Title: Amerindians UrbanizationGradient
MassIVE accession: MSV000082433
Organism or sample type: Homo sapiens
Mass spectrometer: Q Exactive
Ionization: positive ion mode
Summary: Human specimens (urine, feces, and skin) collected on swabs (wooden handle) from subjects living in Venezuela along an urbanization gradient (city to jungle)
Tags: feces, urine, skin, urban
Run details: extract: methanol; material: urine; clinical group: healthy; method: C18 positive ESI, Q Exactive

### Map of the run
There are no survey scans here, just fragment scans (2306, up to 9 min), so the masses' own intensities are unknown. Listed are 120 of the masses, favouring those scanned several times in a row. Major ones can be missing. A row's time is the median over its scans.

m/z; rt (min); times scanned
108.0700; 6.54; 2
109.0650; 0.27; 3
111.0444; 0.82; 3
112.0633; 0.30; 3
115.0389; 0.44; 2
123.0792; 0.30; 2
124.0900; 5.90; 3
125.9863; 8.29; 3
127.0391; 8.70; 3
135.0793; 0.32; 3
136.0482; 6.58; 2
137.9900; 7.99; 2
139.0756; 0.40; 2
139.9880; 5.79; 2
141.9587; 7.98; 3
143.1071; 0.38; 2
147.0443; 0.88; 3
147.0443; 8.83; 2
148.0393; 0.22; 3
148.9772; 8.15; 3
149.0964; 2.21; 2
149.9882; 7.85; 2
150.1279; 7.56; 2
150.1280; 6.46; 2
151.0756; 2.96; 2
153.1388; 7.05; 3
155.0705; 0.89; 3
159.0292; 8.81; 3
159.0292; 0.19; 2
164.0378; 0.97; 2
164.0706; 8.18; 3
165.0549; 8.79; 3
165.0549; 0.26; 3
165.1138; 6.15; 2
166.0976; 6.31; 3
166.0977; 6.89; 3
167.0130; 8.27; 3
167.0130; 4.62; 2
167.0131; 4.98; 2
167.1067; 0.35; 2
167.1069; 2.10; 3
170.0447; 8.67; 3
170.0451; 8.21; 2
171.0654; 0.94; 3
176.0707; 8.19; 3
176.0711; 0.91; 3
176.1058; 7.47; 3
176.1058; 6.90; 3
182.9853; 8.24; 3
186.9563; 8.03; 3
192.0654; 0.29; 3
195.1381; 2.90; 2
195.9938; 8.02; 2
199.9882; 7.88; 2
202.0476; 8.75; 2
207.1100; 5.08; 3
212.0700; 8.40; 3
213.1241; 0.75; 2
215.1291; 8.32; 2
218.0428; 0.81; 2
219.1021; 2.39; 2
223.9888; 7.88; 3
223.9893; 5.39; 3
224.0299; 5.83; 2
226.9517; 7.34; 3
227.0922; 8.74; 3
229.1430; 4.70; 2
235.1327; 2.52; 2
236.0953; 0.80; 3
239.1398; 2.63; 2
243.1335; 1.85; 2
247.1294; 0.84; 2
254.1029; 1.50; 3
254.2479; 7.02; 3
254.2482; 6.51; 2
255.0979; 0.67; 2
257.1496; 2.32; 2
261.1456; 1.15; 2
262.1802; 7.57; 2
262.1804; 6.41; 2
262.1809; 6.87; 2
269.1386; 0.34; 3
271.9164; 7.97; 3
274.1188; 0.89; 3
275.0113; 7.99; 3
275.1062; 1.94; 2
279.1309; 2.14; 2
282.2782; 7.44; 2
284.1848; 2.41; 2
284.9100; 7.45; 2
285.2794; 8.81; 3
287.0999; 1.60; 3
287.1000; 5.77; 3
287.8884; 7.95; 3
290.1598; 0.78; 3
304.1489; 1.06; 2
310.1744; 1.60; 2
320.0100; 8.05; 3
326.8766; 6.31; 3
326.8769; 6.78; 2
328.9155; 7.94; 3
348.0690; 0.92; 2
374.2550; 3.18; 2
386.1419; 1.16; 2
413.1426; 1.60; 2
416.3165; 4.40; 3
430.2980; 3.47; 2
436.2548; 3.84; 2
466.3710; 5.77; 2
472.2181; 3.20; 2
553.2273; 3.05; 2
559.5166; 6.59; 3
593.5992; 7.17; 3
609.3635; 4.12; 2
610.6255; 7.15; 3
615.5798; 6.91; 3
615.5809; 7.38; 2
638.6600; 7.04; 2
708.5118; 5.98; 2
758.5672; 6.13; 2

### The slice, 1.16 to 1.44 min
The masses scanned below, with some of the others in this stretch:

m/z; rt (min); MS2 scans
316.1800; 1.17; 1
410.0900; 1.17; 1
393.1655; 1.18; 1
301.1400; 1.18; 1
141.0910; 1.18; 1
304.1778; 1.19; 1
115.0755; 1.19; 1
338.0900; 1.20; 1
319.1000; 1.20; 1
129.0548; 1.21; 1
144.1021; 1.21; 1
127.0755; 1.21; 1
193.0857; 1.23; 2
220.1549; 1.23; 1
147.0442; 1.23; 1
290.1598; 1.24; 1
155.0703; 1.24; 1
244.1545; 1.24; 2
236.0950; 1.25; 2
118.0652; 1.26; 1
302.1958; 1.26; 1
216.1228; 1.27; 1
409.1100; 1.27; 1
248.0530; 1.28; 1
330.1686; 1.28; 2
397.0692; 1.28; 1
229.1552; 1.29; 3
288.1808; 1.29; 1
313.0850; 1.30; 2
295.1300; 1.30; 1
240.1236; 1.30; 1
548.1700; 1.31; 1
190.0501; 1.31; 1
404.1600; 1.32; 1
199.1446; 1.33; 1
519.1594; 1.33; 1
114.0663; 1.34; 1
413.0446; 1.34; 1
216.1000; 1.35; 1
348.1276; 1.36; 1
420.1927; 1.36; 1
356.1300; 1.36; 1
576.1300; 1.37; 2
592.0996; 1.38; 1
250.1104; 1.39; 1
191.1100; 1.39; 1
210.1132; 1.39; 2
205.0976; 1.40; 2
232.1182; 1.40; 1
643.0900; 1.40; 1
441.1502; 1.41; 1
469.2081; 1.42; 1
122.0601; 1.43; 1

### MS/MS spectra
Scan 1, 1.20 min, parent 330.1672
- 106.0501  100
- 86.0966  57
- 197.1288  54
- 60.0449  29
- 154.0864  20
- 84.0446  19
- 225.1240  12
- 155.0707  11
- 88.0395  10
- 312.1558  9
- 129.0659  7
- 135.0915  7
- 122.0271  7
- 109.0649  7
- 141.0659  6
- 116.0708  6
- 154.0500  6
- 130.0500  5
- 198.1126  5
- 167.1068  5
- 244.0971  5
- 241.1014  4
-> Composition C14H24N3O6+; not identified further. Estimated probability 1.00.
Annotated peaks:
m/z 60.0449 C2H6NO+
m/z 84.0446 C4H6NO+
m/z 86.0966 C5H12N+
m/z 88.0395 C3H6NO2+
m/z 106.0501 C3H8NO3+
m/z 109.0649 C7H9O+
m/z 116.0708 C5H10NO2+
m/z 129.0659 C5H9N2O2+
m/z 130.0500 C5H8NO3+
m/z 135.0915 C8H11N2+
m/z 141.0659 C6H9N2O2+
m/z 154.0500 C7H8NO3+
m/z 154.0864 C8H12NO2+
m/z 155.0707 C8H11O3+
m/z 167.1068 C10H15O2+
m/z 197.1288 C10H17N2O2+
m/z 198.1126 C10H16NO3+
m/z 225.1240 C11H17N2O3+
m/z 312.1558 C14H22N3O5+
Candidates, with the chance of each:
Glu-Leu-Ser, CC(C)CC(NC(=O)C(N)CCC(=O)O)C(=O)NC(CO)C(=O)O as [M+H-H2O]+: 0.12
CC(C)CC(NC(=O)C1CCC(=O)N1)C(=O)NC(CO)C(=O)O as [M+H]+ (in silico): 0.07
Glu-Ile-Ser, CCC(C)C(NC(=O)C(N)CCC(=O)O)C(=O)NC(CO)C(=O)O as [M+H-H2O]+: 0.04
none of these: 0.77

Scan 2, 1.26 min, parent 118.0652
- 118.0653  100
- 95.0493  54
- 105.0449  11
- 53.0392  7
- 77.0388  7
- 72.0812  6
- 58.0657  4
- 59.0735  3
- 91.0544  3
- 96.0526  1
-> Best ion formula, uncertain: C8H8N+.

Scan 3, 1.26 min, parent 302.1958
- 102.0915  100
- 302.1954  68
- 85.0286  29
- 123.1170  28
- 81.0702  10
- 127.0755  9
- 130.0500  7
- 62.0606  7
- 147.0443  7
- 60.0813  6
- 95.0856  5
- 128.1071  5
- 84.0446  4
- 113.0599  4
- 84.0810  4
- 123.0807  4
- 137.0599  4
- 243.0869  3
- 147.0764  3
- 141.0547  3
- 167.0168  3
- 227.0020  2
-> [M+H]+ of C15H27NO5; best candidate, uncertain: CC1(C)CC(OC(=O)CCC(=O)O)CC(C)(C)N1CCO. Estimated probability 0.58.
Annotated peaks:
m/z 60.0813 C3H10N+
m/z 62.0606 C2H8NO+
m/z 81.0702 C6H9+
m/z 85.0286 C4H5O2+
m/z 95.0856 C7H11+
m/z 102.0915 C5H12NO+
m/z 123.1170 C9H15+
m/z 127.0755 C7H11O2+
m/z 128.1071 C7H14NO+
m/z 130.0500 C5H8NO3+
m/z 147.0443 C9H7O2+
m/z 302.1954 precursor
Candidates for C15H27NO5 [M+H]+, with the chance of each:
CC1(C)CC(OC(=O)CCC(=O)O)CC(C)(C)N1CCO: 0.58
none of these: 0.42

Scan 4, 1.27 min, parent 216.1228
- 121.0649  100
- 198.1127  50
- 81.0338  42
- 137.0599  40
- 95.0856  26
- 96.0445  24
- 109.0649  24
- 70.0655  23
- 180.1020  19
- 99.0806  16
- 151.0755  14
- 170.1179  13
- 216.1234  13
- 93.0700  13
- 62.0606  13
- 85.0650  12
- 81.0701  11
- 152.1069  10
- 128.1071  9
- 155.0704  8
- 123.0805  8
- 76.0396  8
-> Composition C10H18NO4+; not identified further. Estimated probability 1.00.
Annotated peaks:
m/z 62.0606 C2H8NO+
m/z 70.0655 C4H8N+
m/z 76.0396 C2H6NO2+
m/z 81.0338 C5H5O+
m/z 81.0701 C6H9+
m/z 85.0650 C5H9O+
m/z 93.0700 C7H9+
m/z 95.0856 C7H11+
m/z 96.0445 C5H6NO+
m/z 99.0806 C6H11O+
m/z 109.0649 C7H9O+
m/z 121.0649 C8H9O+
m/z 123.0805 C8H11O+
m/z 128.1071 C7H14NO+
m/z 137.0599 C8H9O2+
m/z 151.0755 C9H11O2+
m/z 152.1069 C9H14NO+
m/z 155.0704 C8H11O3+
m/z 170.1179 C9H16NO2+
m/z 180.1020 C10H14NO2+
m/z 198.1127 C10H16NO3+
m/z 216.1234 precursor

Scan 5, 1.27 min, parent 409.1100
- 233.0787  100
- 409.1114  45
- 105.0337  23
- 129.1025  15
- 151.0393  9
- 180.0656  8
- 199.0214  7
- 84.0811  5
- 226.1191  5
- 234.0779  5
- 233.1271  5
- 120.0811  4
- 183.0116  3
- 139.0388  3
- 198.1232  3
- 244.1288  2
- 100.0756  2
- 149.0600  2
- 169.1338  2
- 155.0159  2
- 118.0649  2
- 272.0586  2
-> Mass differences fit C6H8O6 to 233.0787. Low-mass fragments fit 129.1025 C6H13N2O+, 84.0811 C5H10N+. Ranked ion formulas (unconfirmed): C15H17N6O8+ 0.19. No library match.

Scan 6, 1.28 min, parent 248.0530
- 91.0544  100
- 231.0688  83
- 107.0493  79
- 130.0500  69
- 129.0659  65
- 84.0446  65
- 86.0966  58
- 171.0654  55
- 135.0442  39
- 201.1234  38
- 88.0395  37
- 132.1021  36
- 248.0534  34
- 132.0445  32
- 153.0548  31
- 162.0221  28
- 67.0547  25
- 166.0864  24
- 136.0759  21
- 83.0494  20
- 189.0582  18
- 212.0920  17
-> Low-mass fragments fit 153.0548 C8H9O3+, 136.0759 C8H10NO+, 130.0500 C5H8NO3+, 129.0659 C5H9N2O2+, 107.0493 C7H7O+, 91.0544 C7H7+, 88.0395 C3H6NO2+, 84.0446 C4H6NO+, 83.0494 C5H7O+, 67.0547 C5H7+. No formula scored well. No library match.

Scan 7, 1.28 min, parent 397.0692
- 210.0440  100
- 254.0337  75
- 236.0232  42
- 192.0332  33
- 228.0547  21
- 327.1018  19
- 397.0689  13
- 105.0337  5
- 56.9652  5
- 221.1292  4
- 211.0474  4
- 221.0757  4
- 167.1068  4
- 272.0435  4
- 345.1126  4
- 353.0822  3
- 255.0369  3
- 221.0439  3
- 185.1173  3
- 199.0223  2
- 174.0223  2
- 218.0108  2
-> Ranked ion formulas (unconfirmed): C16H17N2O8S+ 0.15. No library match.

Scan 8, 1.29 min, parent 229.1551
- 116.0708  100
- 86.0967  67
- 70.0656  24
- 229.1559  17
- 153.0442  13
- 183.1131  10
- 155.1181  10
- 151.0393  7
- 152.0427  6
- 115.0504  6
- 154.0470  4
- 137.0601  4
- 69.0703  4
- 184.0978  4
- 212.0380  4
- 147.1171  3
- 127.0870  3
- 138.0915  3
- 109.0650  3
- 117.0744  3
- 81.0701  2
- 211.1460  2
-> Tentative: H-Ile-Pro-OH (C11H20N2O3, [M+H]+), CCC(C)C(N)C(=O)N1CCCC1C(=O)O, or a close isomer. Ambiguous: Leucylproline (CC(C)CC(N)C(=O)N1CCCC1C(=O)O) fits too.
Annotated peaks:
m/z 69.0703 C5H9+
m/z 70.0656 C4H8N+
m/z 86.0967 C5H12N+
m/z 116.0708 C5H10NO2+
m/z 183.1131 C9H15N2O2+
m/z 229.1559 precursor

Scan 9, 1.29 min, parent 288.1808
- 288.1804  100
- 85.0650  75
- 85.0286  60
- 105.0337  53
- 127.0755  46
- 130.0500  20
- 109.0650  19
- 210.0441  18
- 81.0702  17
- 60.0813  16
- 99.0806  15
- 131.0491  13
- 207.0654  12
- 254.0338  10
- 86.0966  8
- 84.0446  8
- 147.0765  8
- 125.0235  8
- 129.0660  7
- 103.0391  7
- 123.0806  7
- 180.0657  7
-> Level 3: CAR 7:1;O | C14H25NO5 | [M+H]+.
Annotated peaks:
m/z 60.0813 C3H10N+
m/z 81.0702 C6H9+
m/z 84.0446 C4H6NO+
m/z 85.0286 C4H5O2+
m/z 85.0650 C5H9O+
m/z 86.0966 C5H12N+
m/z 99.0806 C6H11O+
m/z 103.0391 C4H7O3+
m/z 105.0337 C7H5O+
m/z 109.0650 C7H9O+
m/z 123.0806 C8H11O+
m/z 125.0235 C6H5O3+
m/z 127.0755 C7H11O2+
m/z 130.0500 C5H8NO3+
m/z 131.0491 C9H7O+
m/z 288.1804 precursor

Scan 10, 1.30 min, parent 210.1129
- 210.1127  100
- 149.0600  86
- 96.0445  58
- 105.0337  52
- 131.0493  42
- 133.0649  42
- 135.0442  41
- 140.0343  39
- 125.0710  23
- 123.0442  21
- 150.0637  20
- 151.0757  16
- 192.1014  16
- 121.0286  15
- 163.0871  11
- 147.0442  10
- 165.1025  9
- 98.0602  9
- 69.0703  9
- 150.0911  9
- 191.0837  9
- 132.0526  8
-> Composition C11H16NO3+; not identified further. Estimated probability 0.99.
Annotated peaks:
m/z 69.0703 C5H9+
m/z 96.0445 C5H6NO+
m/z 98.0602 C5H8NO+
m/z 105.0337 C7H5O+
m/z 121.0286 C7H5O2+
m/z 123.0442 C7H7O2+
m/z 131.0493 C9H7O+
m/z 133.0649 C9H9O+
m/z 135.0442 C8H7O2+
m/z 140.0343 C6H6NO3+
m/z 147.0442 C9H7O2+
m/z 149.0600 C9H9O2+
m/z 150.0911 C9H12NO+
m/z 151.0757 C9H11O2+
m/z 192.1014 C11H14NO2+
m/z 210.1127 precursor

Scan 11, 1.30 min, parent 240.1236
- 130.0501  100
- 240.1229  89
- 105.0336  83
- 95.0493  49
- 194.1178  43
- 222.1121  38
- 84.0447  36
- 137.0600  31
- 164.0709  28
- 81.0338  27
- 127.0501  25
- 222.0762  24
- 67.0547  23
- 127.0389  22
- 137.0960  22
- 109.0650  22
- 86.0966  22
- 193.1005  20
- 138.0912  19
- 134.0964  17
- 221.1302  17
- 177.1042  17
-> C12H18NO4+; most likely C12H17NO4 as [M+H]+. No structure assigned. Estimated probability 0.82.
Annotated peaks:
m/z 67.0547 C5H7+
m/z 81.0338 C5H5O+
m/z 84.0447 C4H6NO+
m/z 86.0966 C5H12N+
m/z 95.0493 C6H7O+
m/z 105.0336 C7H5O+
m/z 109.0650 C7H9O+
m/z 127.0389 C6H7O3+
m/z 130.0501 C5H8NO3+
m/z 134.0964 C9H12N+
m/z 137.0600 C8H9O2+
m/z 137.0960 C9H13O+
m/z 138.0912 C8H12NO+
m/z 164.0709 C9H10NO2+
m/z 194.1178 C11H16NO2+
m/z 222.1121 C12H16NO3+
m/z 240.1229 precursor

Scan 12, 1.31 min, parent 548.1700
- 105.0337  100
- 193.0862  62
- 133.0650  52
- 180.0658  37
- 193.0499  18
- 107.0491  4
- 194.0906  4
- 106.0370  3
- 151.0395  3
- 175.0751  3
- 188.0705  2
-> Ranked ion formulas (unconfirmed): C25H30N3O9S+ 0.13. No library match.

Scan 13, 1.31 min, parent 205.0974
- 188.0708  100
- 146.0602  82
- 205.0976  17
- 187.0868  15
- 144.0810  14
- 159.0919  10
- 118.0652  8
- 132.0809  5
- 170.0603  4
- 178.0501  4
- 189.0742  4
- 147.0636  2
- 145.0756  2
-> Tryptophan, C11H12N2O2, [M+H]+, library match (level 2). SMILES NC(Cc1c[nH]c2ccccc12)C(=O)O The spectrum does not separate it from O=C(O)CNCc1c[nH]c2ccccc12.
Annotated peaks:
m/z 118.0652 C8H8N+
m/z 132.0809 C9H10N+
m/z 144.0810 C10H10N+
m/z 146.0602 C9H8NO+
m/z 159.0919 C10H11N2+
m/z 170.0603 C11H8NO+
m/z 188.0708 C11H10NO2+
m/z 205.0976 precursor

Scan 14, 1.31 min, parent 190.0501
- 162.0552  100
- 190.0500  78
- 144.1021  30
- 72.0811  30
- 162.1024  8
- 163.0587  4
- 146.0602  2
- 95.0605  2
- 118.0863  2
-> C10H8NO3+; most likely C10H7NO3 as [M+H]+. No structure assigned. Estimated probability 0.97.
Annotated peaks:
m/z 162.0552 C9H8NO2+
m/z 190.0500 precursor

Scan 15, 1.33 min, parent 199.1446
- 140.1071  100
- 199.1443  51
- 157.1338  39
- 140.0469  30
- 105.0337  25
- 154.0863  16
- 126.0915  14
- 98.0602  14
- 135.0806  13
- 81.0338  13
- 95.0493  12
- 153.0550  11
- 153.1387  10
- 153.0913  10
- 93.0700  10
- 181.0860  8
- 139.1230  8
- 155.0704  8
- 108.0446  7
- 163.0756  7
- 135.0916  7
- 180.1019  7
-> C10H19N2O2+; most likely C10H18N2O2 as [M+H]+. No structure assigned. Estimated probability 0.83.
Annotated peaks:
m/z 81.0338 C5H5O+
m/z 93.0700 C7H9+
m/z 95.0493 C6H7O+
m/z 98.0602 C5H8NO+
m/z 105.0337 C7H5O+
m/z 108.0446 C6H6NO+
m/z 126.0915 C7H12NO+
m/z 135.0806 C9H11O+
m/z 135.0916 C8H11N2+
m/z 139.1230 C8H15N2+
m/z 140.1071 C8H14NO+
m/z 153.0913 C9H13O2+
m/z 153.1387 C9H17N2+
m/z 154.0863 C8H12NO2+
m/z 157.1338 C8H17N2O+
m/z 199.1443 precursor

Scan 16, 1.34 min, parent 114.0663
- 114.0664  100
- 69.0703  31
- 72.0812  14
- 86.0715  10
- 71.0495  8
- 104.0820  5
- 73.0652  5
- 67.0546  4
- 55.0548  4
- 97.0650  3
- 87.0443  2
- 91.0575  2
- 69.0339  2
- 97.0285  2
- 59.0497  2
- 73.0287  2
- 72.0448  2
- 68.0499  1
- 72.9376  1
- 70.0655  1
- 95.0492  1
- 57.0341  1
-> Best ion formula, uncertain: C4H8N3O+. A better scan would help confirm this.

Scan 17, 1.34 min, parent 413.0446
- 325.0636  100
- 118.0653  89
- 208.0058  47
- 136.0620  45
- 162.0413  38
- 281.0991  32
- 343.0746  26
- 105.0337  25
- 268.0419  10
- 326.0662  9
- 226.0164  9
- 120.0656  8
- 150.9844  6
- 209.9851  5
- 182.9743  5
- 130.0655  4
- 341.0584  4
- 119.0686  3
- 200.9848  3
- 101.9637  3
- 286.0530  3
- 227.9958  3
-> Low-mass fragments fit 162.0413 C6H4N5O+, 136.0620 C5H6N5+, 120.0656 C4H10NO3+, 118.0653 C8H8N+. No formula scored well. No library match.

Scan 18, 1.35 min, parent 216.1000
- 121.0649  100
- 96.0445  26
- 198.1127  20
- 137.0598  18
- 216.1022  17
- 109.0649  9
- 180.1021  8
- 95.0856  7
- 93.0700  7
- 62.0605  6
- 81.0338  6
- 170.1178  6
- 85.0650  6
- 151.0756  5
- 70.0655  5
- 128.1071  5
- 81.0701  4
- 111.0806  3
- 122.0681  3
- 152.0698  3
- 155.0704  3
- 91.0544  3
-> C13H14NO2+; most likely C13H13NO2 as [M+H]+. No structure assigned. Estimated probability 0.76.
Annotated peaks:
m/z 62.0605 C2H8NO+
m/z 70.0655 C4H8N+
m/z 81.0338 C5H5O+
m/z 85.0650 C5H9O+
m/z 93.0700 C7H9+
m/z 95.0856 C7H11+
m/z 96.0445 C5H6NO+
m/z 109.0649 C7H9O+
m/z 121.0649 C8H9O+
m/z 137.0598 C8H9O2+
m/z 151.0756 C9H11O2+
m/z 216.1022 precursor

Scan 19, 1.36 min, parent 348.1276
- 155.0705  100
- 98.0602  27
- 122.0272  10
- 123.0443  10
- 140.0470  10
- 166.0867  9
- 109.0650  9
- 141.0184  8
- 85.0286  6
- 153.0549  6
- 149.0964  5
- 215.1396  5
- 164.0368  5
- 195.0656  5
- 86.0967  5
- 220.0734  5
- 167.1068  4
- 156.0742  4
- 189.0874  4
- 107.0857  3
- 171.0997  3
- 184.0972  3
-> Composition C14H22NO9+; not identified further. Estimated probability 1.00.
Annotated peaks:
m/z 85.0286 C4H5O2+
m/z 109.0650 C7H9O+
m/z 123.0443 C7H7O2+
m/z 141.0184 C6H5O4+
m/z 149.0964 C10H13O+
m/z 153.0549 C8H9O3+
m/z 155.0705 C8H11O3+
m/z 166.0867 C9H12NO2+
m/z 167.1068 C10H15O2+
m/z 195.0656 C10H11O4+

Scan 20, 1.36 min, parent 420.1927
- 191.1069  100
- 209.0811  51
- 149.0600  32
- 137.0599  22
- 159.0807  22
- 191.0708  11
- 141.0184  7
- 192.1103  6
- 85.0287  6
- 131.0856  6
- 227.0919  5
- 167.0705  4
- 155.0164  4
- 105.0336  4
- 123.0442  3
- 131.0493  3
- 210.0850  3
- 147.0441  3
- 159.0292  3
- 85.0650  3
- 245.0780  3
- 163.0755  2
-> Low-mass fragments fit 131.0856 C10H11+, 85.0287 C4H5O2+. Ranked ion formulas (unconfirmed): C21H27FN3O5+ 0.10. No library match.

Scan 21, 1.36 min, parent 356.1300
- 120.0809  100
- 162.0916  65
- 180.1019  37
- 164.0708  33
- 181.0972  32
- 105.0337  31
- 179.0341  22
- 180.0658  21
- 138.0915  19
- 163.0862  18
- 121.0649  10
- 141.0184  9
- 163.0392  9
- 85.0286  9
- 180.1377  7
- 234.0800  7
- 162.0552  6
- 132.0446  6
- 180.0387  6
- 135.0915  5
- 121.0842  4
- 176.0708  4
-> Low-mass fragments fit 138.0915 C8H12NO+, 135.0915 C8H11N2+, 121.0649 C8H9O+, 120.0809 C8H10N+, 85.0286 C4H5O2+. Ranked ion formulas (unconfirmed): C11H22N3O10+ 0.16. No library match.

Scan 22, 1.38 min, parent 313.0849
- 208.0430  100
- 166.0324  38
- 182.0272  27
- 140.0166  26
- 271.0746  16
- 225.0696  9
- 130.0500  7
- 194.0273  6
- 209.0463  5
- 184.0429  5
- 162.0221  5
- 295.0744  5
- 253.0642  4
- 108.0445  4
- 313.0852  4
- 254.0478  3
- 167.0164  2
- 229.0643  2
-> [M+H]+ of C13H16N2O5S, probably Acetaminophen mercapturate, CC(=O)Nc1ccc(O)c(SCC(NC(C)=O)C(=O)O)c1. Estimated probability 0.75.
Annotated peaks:
m/z 130.0500 C5H8NO3+ from *CC(NC(C)=O)C(=O)O
m/z 140.0166 C6H6NOS+
m/z 162.0221 C5H8NO3S+ from *SCC(NC(C)=O)C(=O)O
m/z 166.0324 C8H8NOS+
m/z 182.0272 C8H8NO2S+ from *Sc1cc(NC(C)=O)ccc1O
m/z 184.0429 C8H10NO2S+ from *Sc1cc(NC(C)=O)ccc1O
m/z 194.0273 C9H8NO2S+
m/z 208.0430 C10H10NO2S+
m/z 225.0696 C10H13N2O2S+
m/z 253.0642 C11H13N2O3S+
m/z 271.0746 C11H15N2O4S+
m/z 295.0744 C13H15N2O4S+
m/z 313.0852 precursor
Candidates for C13H16N2O5S [M+H]+, with the chance of each:
Acetaminophen mercapturate, CC(=O)Nc1ccc(O)c(SCC(NC(C)=O)C(=O)O)c1: 0.75
none of these: 0.25

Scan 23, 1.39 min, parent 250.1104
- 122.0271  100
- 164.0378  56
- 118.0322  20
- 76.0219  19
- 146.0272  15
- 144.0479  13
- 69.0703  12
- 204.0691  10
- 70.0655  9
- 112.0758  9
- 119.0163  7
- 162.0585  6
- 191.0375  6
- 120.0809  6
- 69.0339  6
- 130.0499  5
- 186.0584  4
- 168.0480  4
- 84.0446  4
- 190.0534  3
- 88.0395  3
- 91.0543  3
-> C10H20NO4S+; most likely C10H19NO4S as [M+H]+. No structure assigned. A better scan would help confirm this. Estimated probability 0.87.
Annotated peaks:
m/z 69.0339 C4H5O+
m/z 69.0703 C5H9+
m/z 70.0655 C4H8N+
m/z 76.0219 C2H6NS+
m/z 112.0758 C6H10NO+
m/z 118.0322 C4H8NOS+
m/z 119.0163 C4H7O2S+
m/z 120.0809 C8H10N+
m/z 122.0271 C3H8NO2S+
m/z 130.0499 C5H8NO3+
m/z 144.0479 C6H10NOS+
m/z 146.0272 C5H8NO2S+
m/z 162.0585 C6H12NO2S+
m/z 164.0378 C5H10NO3S+
m/z 186.0584 C8H12NO2S+
m/z 191.0375 C7H11O4S+
m/z 204.0691 C8H14NO3S+
Candidates for C10H19NO4S [M+H]+, with the chance of each:
N-acetylfelinine*, CC(=O)NC(CSC(C)(C)CCO)C(=O)O: 0.21
none of these: 0.79

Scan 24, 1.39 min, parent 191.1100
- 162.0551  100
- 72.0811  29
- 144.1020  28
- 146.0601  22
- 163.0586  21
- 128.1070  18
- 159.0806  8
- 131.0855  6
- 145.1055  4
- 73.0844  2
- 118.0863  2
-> No formula scored well. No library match.

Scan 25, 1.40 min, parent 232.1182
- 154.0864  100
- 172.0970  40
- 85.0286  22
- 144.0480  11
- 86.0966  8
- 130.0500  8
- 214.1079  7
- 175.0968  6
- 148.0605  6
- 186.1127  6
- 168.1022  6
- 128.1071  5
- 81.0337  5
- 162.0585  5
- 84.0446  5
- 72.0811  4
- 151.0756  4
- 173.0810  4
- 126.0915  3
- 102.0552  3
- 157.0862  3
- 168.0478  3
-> C10H18NO5+; most likely C10H17NO5 as [M+H]+. No structure assigned. Estimated probability 0.94.
Annotated peaks:
m/z 72.0811 C4H10N+
m/z 81.0337 C5H5O+
m/z 84.0446 C4H6NO+
m/z 85.0286 C4H5O2+
m/z 86.0966 C5H12N+
m/z 128.1071 C7H14NO+
m/z 130.0500 C5H8NO3+
m/z 148.0605 C5H10NO4+
m/z 151.0756 C9H11O2+
m/z 154.0864 C8H12NO2+
m/z 168.1022 C9H14NO2+
m/z 172.0970 C8H14NO3+
m/z 175.0968 C8H15O4+
m/z 186.1127 C9H16NO3+
m/z 214.1079 C10H16NO4+

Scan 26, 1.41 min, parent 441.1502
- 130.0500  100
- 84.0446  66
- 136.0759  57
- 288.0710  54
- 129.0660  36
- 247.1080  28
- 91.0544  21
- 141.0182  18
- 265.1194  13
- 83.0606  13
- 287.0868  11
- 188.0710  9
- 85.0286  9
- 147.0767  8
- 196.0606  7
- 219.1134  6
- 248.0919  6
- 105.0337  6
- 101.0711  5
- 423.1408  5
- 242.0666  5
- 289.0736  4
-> C19H25N2O10+; most likely C19H24N2O10 as [M+H]+. No structure assigned. Estimated probability 0.98.
Annotated peaks:
m/z 83.0606 C4H7N2+
m/z 84.0446 C4H6NO+
m/z 85.0286 C4H5O2+
m/z 91.0544 C7H7+
m/z 101.0711 C4H9N2O+
m/z 105.0337 C7H5O+
m/z 129.0660 C5H9N2O2+
m/z 130.0500 C5H8NO3+
m/z 136.0759 C8H10NO+
m/z 141.0182 C6H5O4+
m/z 147.0767 C5H11N2O3+
m/z 188.0710 C11H10NO2+
m/z 196.0606 C9H10NO4+
m/z 219.1134 C12H15N2O2+
m/z 242.0666 C10H12NO6+
m/z 247.1080 C13H15N2O3+
m/z 248.0919 C13H14NO4+
m/z 265.1194 C13H17N2O4+
m/z 287.0868 C11H15N2O7+
m/z 288.0710 C11H14NO8+
m/z 423.1408 C19H23N2O9+
Candidates for C19H24N2O10 [M+H]+, with the chance of each:
NC(=O)CCC(NC(=O)Cc1ccccc1)C(=O)OC1OC(C(=O)O)C(O)C(O)C1O (in silico): 0.13
none of these: 0.87

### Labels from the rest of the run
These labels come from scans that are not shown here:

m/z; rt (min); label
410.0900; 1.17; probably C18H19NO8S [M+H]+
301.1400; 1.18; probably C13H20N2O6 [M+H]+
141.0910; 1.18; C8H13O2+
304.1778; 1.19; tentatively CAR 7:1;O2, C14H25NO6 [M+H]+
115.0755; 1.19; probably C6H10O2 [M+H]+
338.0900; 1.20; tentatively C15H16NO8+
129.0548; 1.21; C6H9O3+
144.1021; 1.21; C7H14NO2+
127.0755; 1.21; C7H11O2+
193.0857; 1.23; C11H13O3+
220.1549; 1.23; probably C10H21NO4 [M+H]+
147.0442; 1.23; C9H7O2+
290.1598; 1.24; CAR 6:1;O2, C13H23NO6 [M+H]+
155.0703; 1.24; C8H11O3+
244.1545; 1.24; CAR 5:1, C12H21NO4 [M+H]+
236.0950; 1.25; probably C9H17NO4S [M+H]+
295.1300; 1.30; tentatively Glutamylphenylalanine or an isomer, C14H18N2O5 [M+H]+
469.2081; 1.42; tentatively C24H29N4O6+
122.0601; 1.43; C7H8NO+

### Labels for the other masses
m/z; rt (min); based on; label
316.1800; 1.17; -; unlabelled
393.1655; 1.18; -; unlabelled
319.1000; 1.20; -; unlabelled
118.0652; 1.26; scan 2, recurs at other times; tentatively C8H8N+ (perhaps background, or a peak's tail)
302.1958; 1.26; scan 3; tentatively CC1(C)CC(OC(=O)CCC(=O)O)CC(C)(C)N1CCO, C15H27NO5 [M+H]+, usually a lab contaminant
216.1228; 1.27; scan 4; C10H18NO4+
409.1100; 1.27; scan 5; unlabelled
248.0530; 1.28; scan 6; unlabelled
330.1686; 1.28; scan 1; C14H24N3O6+
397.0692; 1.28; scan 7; unlabelled
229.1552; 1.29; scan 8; tentatively H-Ile-Pro-OH or an isomer, C11H20N2O3 [M+H]+
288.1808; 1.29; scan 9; CAR 7:1;O, C14H25NO5 [M+H]+
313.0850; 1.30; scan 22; likely Acetaminophen mercapturate, C13H16N2O5S [M+H]+
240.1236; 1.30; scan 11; probably C12H17NO4 [M+H]+
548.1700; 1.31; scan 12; unlabelled
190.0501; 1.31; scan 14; probably C10H7NO3 [M+H]+
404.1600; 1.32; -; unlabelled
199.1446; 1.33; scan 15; probably C10H18N2O2 [M+H]+
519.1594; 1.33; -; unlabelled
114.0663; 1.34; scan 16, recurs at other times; tentatively C4H8N3O+ (perhaps background, or a peak's tail)
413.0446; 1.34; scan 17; unlabelled
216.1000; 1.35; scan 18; probably C13H13NO2 [M+H]+
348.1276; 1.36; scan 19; C14H22NO9+
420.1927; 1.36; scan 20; unlabelled
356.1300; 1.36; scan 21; unlabelled
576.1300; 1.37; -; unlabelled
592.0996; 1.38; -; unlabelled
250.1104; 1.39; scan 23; probably C10H19NO4S [M+H]+
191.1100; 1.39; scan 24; unlabelled
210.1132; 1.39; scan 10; C11H16NO3+
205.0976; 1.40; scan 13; putatively Tryptophan or an isomer, C11H12N2O2 [M+H]+
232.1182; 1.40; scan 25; probably C10H17NO5 [M+H]+
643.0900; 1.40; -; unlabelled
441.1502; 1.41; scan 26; probably C19H24N2O10 [M+H]+